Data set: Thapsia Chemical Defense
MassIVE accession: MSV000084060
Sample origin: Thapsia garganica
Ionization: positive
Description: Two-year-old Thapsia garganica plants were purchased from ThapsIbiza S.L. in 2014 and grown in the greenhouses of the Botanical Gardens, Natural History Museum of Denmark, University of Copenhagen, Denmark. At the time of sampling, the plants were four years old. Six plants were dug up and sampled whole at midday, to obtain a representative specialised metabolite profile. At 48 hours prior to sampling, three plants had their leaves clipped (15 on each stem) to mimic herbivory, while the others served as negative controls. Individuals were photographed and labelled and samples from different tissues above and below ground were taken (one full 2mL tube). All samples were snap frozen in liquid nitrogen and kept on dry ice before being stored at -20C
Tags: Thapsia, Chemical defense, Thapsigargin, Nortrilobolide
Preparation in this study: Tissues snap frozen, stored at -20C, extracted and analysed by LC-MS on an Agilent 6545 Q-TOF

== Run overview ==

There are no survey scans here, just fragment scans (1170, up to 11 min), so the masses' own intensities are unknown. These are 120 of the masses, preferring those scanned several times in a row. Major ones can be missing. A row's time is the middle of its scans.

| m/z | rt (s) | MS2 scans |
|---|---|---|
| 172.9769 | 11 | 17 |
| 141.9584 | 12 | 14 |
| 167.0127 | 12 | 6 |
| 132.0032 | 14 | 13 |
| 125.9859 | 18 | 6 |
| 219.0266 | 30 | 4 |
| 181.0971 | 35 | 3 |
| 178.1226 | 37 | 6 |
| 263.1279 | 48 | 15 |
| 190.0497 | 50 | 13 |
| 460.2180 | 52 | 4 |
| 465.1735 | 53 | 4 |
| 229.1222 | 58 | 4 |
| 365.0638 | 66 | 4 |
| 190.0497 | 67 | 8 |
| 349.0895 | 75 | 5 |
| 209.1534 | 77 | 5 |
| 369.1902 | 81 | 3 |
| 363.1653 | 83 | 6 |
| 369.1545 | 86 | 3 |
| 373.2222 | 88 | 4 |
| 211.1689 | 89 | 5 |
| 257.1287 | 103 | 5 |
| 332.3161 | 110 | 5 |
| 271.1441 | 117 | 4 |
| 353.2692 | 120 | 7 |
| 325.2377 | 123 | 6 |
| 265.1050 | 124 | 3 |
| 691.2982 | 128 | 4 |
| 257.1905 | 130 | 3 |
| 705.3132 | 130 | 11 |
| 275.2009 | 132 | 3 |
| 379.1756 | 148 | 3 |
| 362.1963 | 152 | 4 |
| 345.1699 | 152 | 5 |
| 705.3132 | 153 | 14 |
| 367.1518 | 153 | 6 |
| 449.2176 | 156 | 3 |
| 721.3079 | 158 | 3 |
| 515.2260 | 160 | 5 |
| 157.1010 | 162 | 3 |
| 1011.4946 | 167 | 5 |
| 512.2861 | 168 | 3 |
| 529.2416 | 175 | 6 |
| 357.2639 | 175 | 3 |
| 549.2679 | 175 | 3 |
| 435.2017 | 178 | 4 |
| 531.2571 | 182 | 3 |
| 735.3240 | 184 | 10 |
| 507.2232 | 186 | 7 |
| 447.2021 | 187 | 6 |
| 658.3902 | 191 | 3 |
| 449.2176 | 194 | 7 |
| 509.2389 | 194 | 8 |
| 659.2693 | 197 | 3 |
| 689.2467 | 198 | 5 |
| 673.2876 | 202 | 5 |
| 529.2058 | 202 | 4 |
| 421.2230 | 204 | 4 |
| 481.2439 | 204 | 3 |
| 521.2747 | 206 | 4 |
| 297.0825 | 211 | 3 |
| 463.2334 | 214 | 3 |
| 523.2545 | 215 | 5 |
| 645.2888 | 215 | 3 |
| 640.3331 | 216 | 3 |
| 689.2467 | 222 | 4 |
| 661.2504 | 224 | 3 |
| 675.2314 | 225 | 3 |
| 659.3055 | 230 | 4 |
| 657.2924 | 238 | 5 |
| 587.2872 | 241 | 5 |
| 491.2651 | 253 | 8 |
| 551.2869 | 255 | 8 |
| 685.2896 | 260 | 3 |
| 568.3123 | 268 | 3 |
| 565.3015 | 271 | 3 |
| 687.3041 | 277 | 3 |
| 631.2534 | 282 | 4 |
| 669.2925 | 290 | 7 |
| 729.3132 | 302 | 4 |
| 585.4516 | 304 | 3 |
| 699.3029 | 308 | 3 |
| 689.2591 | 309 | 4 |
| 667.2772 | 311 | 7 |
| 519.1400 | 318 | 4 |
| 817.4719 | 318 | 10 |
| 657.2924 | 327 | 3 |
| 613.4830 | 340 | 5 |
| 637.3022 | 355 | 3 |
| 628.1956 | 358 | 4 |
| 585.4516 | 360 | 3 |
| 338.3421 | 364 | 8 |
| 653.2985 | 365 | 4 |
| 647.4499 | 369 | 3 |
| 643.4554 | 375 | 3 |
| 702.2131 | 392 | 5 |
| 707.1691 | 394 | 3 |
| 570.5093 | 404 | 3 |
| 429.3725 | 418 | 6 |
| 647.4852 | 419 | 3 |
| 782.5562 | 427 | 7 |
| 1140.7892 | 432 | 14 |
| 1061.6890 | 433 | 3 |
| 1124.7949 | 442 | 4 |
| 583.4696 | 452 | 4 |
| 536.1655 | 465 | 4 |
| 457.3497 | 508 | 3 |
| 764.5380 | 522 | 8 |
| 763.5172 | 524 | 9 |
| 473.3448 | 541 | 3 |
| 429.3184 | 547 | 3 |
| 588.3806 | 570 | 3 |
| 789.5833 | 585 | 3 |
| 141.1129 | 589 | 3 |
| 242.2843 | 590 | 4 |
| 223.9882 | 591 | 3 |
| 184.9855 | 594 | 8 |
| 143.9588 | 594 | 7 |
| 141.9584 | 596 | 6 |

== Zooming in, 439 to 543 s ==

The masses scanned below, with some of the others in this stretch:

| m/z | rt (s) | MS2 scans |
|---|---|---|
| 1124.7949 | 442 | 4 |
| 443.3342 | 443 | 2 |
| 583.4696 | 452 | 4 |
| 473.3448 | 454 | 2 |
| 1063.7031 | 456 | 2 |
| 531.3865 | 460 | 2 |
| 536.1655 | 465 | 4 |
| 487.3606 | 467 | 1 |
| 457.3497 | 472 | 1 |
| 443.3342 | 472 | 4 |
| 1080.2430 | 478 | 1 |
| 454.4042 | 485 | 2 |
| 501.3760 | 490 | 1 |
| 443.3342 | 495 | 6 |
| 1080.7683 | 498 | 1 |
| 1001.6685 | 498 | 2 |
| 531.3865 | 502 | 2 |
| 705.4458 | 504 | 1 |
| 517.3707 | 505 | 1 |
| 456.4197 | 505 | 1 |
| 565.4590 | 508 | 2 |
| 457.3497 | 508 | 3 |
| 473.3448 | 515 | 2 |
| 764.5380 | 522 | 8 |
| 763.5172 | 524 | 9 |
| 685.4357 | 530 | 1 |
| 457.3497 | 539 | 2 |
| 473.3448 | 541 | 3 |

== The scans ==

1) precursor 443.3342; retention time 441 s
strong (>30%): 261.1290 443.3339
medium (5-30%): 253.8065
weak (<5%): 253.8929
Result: Tentative composition C23H48NaO6+. Estimated probability 0.73.
Ranked candidates for C23H48O6 [M+Na]+:
2-[2-[2-[2-(2-tridecoxyethoxy)ethoxy]ethoxy]ethoxy]ethanol, CCCCCCCCCCCCCOCCOCCOCCOCCOCCO 28%
CC(C)CCCCCCCCCCOCCOCCOCCOCCOCCO 3%
none of these 69%
Peak assignments:
261.1290 = C10H22NaO6+ (C13H26 lost)
443.3339 = precursor

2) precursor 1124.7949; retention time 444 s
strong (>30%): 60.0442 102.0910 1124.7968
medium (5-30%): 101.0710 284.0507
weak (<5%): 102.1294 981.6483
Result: Fragments with one fitting formula: 101.0710 C4H9N2O+, 60.0442 C2H6NO+.

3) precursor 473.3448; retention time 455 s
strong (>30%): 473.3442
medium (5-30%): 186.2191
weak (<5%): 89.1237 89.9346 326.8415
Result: Tentative composition C24H50NaO7+. A better scan would help confirm this.

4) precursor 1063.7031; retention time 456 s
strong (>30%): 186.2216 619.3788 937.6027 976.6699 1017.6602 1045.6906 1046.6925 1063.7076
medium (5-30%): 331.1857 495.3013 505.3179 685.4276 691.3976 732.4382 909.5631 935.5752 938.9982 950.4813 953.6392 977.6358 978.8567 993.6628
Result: Losses from the precursor: H2O to 1045.6906, C2H6O to 1017.6602.

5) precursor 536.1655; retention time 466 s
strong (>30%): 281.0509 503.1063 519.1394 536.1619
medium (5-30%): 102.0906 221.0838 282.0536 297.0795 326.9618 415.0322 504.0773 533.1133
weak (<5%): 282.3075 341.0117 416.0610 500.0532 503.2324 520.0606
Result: Likely siloxane background ion. A better scan would help confirm this. Estimated probability 0.93.

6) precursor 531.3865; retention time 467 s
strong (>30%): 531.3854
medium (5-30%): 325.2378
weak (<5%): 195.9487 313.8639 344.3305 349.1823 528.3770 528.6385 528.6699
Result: Composition C27H56NaO8+; not identified further. Another ion of the same compound would help confirm this.

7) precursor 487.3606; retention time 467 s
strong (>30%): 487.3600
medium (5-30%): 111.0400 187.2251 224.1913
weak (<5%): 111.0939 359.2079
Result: Tentative composition C25H52NaO7+. A better scan would help confirm this.

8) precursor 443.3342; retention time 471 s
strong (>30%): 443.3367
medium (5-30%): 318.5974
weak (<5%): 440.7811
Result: Tentative composition C23H48NaO6+. A better scan would help confirm this.

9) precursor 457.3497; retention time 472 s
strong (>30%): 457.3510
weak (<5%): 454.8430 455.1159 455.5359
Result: Tentative composition C24H50NaO6+. A better scan would help confirm this.

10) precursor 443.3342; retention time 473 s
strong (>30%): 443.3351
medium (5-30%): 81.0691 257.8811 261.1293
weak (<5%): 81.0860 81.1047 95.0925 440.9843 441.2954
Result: Tentative composition C23H48NaO6+. A better scan would help confirm this. Estimated probability 0.76.
Ranked candidates for C23H48O6 [M+Na]+:
2-[2-[2-[2-(2-tridecoxyethoxy)ethoxy]ethoxy]ethoxy]ethanol, CCCCCCCCCCCCCOCCOCCOCCOCCOCCO 19%
CC(C)CCCCCCCCCCOCCOCCOCCOCCOCCO 3%
none of these 78%
Peak assignments:
81.0691 = C6H9+
261.1293 = C10H22NaO6+ (C13H26 lost)
443.3351 = precursor

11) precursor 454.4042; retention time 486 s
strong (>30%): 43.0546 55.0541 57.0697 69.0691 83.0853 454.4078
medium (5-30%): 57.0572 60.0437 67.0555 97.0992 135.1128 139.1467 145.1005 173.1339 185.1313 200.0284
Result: Tentative composition C31H52NO+. A better scan would help confirm this. Estimated probability 0.81.
Peak assignments:
43.0546 = C3H7+
55.0541 = C4H7+
57.0697 = C4H9+
60.0437 = C2H6NO+
69.0691 = C5H9+
83.0853 = C6H11+
139.1467 = C10H19+
145.1005 = C11H13+
185.1313 = C14H17+
454.4078 = precursor

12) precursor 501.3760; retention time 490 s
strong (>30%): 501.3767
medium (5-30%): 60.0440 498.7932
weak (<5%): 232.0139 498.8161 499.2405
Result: Tentative composition C26H54NaO7+. A better scan would help confirm this.

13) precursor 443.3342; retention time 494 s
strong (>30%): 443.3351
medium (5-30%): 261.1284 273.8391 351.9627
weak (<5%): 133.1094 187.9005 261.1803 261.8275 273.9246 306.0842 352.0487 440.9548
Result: Tentative composition C23H48NaO6+. A better scan would help confirm this.

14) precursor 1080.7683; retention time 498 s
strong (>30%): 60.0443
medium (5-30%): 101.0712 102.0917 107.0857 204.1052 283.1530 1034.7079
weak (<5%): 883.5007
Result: Fragments with one fitting formula: 107.0857 C8H11+, 102.0917 C5H12NO+, 101.0712 C4H9N2O+, 60.0443 C2H6NO+.

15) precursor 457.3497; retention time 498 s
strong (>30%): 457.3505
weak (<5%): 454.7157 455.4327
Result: Tentative composition C24H50NaO6+. A better scan would help confirm this.

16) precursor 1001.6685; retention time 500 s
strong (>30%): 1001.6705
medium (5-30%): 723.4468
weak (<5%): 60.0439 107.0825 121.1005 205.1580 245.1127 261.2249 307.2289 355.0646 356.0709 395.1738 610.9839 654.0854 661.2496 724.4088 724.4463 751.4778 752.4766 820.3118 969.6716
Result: Fragments with one fitting formula: 121.1005 C9H13+, 60.0439 C2H6NO+.

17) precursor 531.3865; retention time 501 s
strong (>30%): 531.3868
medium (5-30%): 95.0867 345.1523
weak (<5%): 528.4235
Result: Composition C27H56NaO8+; not identified further. Another ion of the same compound would help confirm this.

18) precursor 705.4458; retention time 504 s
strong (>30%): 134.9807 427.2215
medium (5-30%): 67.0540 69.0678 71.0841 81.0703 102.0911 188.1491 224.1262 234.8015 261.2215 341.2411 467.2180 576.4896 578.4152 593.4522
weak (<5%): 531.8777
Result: [M+Na]+ of C38H67O8P; a weak lead is CCCC=CCC=CCCCCCCCC(=O)OC(COC(=O)CCCCCCC=CCCC=CCCCCC)COP(=O)(O)OC or something close to it. A better scan would help confirm this. Estimated probability 0.50.
Ranked candidates for C38H67O8P [M+Na]+:
CCCC=CCC=CCCCCCCCC(=O)OC(COC(=O)CCCCCCC=CCCC=CCCCCC)COP(=O)(O)OC 19%
CCCC=CCC=CCCCCCCCC(=O)OCC(COP(=O)(O)OC)OC(=O)CCCCCCCC=CCC=CCCCCC 6%
CCCCC=CCC=CCCCCCCCC(=O)OCC(COP(=O)(O)OC)OC(=O)CCCCCCCC=CCC=CCCCC 6%
CCC=CCC=CCC=CCC=CCCC(=O)OC(COC(=O)CCCCCCCCCCCCCCCCC)COP(=O)(O)OC 6%
CCC=CCC=CCC=CCC=CCCCCCCCCC(=O)OC(COC(=O)CCCCCCCCCCC)COP(=O)(O)OC 5%
none of these 58%
Peak assignments:
67.0540 = C5H7+
81.0703 = C6H9+
134.9807 = CH5NaO4P+
261.2215 = C18H29O+

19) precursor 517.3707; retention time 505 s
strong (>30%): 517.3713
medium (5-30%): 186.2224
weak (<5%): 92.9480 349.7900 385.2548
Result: Tentative composition C26H54NaO8+. A better scan would help confirm this.

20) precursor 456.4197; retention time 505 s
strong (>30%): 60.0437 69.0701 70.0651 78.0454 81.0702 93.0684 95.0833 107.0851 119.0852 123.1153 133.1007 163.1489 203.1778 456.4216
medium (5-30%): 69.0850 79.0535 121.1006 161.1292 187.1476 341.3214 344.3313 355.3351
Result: Tentative composition C31H54NO+. Estimated probability 0.57.
Ranked candidates for C31H53NO [M+H]+:
COCC12CCC(C)C(C)C1C1=CCC3C4(C)CCCNC(C)(C)C4CCC3(C)C1(C)CC2 11%
COCC12CCC(C)(C)CC1C1=CCC3C4(C)CCCNC(C)(C)C4CCC3(C)C1(C)CC2 9%
COCC1(C)CCC2(C)CCC3(C)C(=CCC4C5(C)CCCNC(C)(C)C5CCC43C)C2C1 7%
C=C(C)C1CCC2(COC)CCC3(C)C(CCC4C5(C)CCCNC(C)(C)C5CCC43C)C12 6%
COCC12CCC(C(C)C)C1C1CCC3C4(C)CC=C(N)C(C)(C)C4CCC3(C)C1(C)CC2 3%
none of these 64%
Peak assignments:
60.0437 = C2H6NO+
69.0701 = C5H9+
70.0651 = C4H8N+
78.0454 = C6H6+•
79.0535 = C6H7+
81.0702 = C6H9+
107.0851 = C8H11+
119.0852 = C9H11+
121.1006 = C9H13+
123.1153 = C9H15+
133.1007 = C10H13+
163.1489 = C12H19+
187.1476 = C14H19+
203.1778 = C15H23+
341.3214 = C25H41+ (C6H13NO lost)
344.3313 = C24H42N+ (C7H12O lost)
355.3351 = C26H43+ (C5H11NO lost)
456.4216 = precursor

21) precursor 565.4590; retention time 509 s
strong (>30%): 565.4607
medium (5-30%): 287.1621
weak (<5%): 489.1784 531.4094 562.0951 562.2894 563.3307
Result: Candidate ion formulas, none certain: C38H61O3+, score 0.10.

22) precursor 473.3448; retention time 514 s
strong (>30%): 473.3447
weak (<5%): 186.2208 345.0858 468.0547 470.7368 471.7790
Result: Tentative composition C24H50NaO7+. A better scan would help confirm this.

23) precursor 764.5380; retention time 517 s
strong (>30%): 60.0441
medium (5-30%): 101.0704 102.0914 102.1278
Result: Fragments with one fitting formula: 102.1278 C6H16N+, 101.0704 C4H9N2O+, 60.0441 C2H6NO+.

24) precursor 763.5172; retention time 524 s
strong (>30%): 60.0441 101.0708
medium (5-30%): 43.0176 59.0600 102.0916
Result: Fragments with one fitting formula: 101.0708 C4H9N2O+, 60.0441 C2H6NO+, 59.0600 C2H7N2+, 43.0176 C2H3O+.

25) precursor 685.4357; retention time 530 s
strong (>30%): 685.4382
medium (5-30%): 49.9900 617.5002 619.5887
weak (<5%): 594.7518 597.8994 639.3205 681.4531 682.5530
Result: Tentative composition C42H63NaO4P+. Another ion of the same compound would help confirm this.

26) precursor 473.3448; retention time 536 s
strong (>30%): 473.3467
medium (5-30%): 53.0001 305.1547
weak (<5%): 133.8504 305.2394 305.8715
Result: [M+Na]+ of C24H50O7; a weak lead is Hexaethylene glycol monododecyl ether, CCCCCCCCCCCCOCCOCCOCCOCCOCCOCCO or something close to it. Estimated probability 0.56.
Peak assignments:
53.0001 = CH2NaO+
305.1547 = C12H26NaO7+ (C12H24 lost)
473.3467 = precursor

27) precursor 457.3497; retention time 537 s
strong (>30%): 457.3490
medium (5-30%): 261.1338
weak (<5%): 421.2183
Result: Tentative composition C24H50NaO6+. A better scan would help confirm this.

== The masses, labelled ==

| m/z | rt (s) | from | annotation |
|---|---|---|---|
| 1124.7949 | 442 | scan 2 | not assigned |
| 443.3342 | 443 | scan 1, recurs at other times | tentatively C23H48NaO6+ (perhaps background, or a peak's tail) |
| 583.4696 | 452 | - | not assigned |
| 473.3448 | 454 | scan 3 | tentatively C24H50NaO7+ |
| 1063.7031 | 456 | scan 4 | not assigned |
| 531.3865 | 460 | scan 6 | probably C27H56NaO8+ |
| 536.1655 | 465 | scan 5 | probably a siloxane background ion |
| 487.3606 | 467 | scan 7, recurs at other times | tentatively C25H52NaO7+ (perhaps background, or a peak's tail) |
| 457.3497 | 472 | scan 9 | tentatively C24H50NaO6+ |
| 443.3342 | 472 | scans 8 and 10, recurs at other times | tentatively C23H48NaO6+ (perhaps background, or a peak's tail) |
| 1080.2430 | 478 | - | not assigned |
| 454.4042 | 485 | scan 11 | tentatively C31H52NO+ |
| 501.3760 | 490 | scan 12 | tentatively C26H54NaO7+ |
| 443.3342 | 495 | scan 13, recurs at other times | tentatively C23H48NaO6+ (perhaps background, or a peak's tail) |
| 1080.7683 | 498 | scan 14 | not assigned |
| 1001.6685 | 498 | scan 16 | not assigned |
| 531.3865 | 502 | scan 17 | probably C27H56NaO8+ |
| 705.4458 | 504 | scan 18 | tentatively CCCC=CCC=CCCCCCCCC(=O)OC(COC(=O)CCCCCCC=CCCC=CCCCCC)COP(=O)(O)OC or an isomer, C38H67O8P [M+Na]+ |
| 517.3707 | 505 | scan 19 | tentatively C26H54NaO8+ |
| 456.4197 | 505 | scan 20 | tentatively C31H54NO+ |
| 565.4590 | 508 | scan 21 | not assigned |
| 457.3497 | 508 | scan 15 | tentatively C24H50NaO6+ |
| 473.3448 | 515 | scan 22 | tentatively C24H50NaO7+ |
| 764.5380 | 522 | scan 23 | not assigned |
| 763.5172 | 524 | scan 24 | not assigned |
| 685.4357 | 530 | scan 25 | tentatively C42H63NaO4P+ |
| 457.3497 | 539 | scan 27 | tentatively C24H50NaO6+ |
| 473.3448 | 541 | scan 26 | tentatively Hexaethylene glycol monododecyl ether or an isomer, C24H50O7 [M+Na]+, usually a lab contaminant |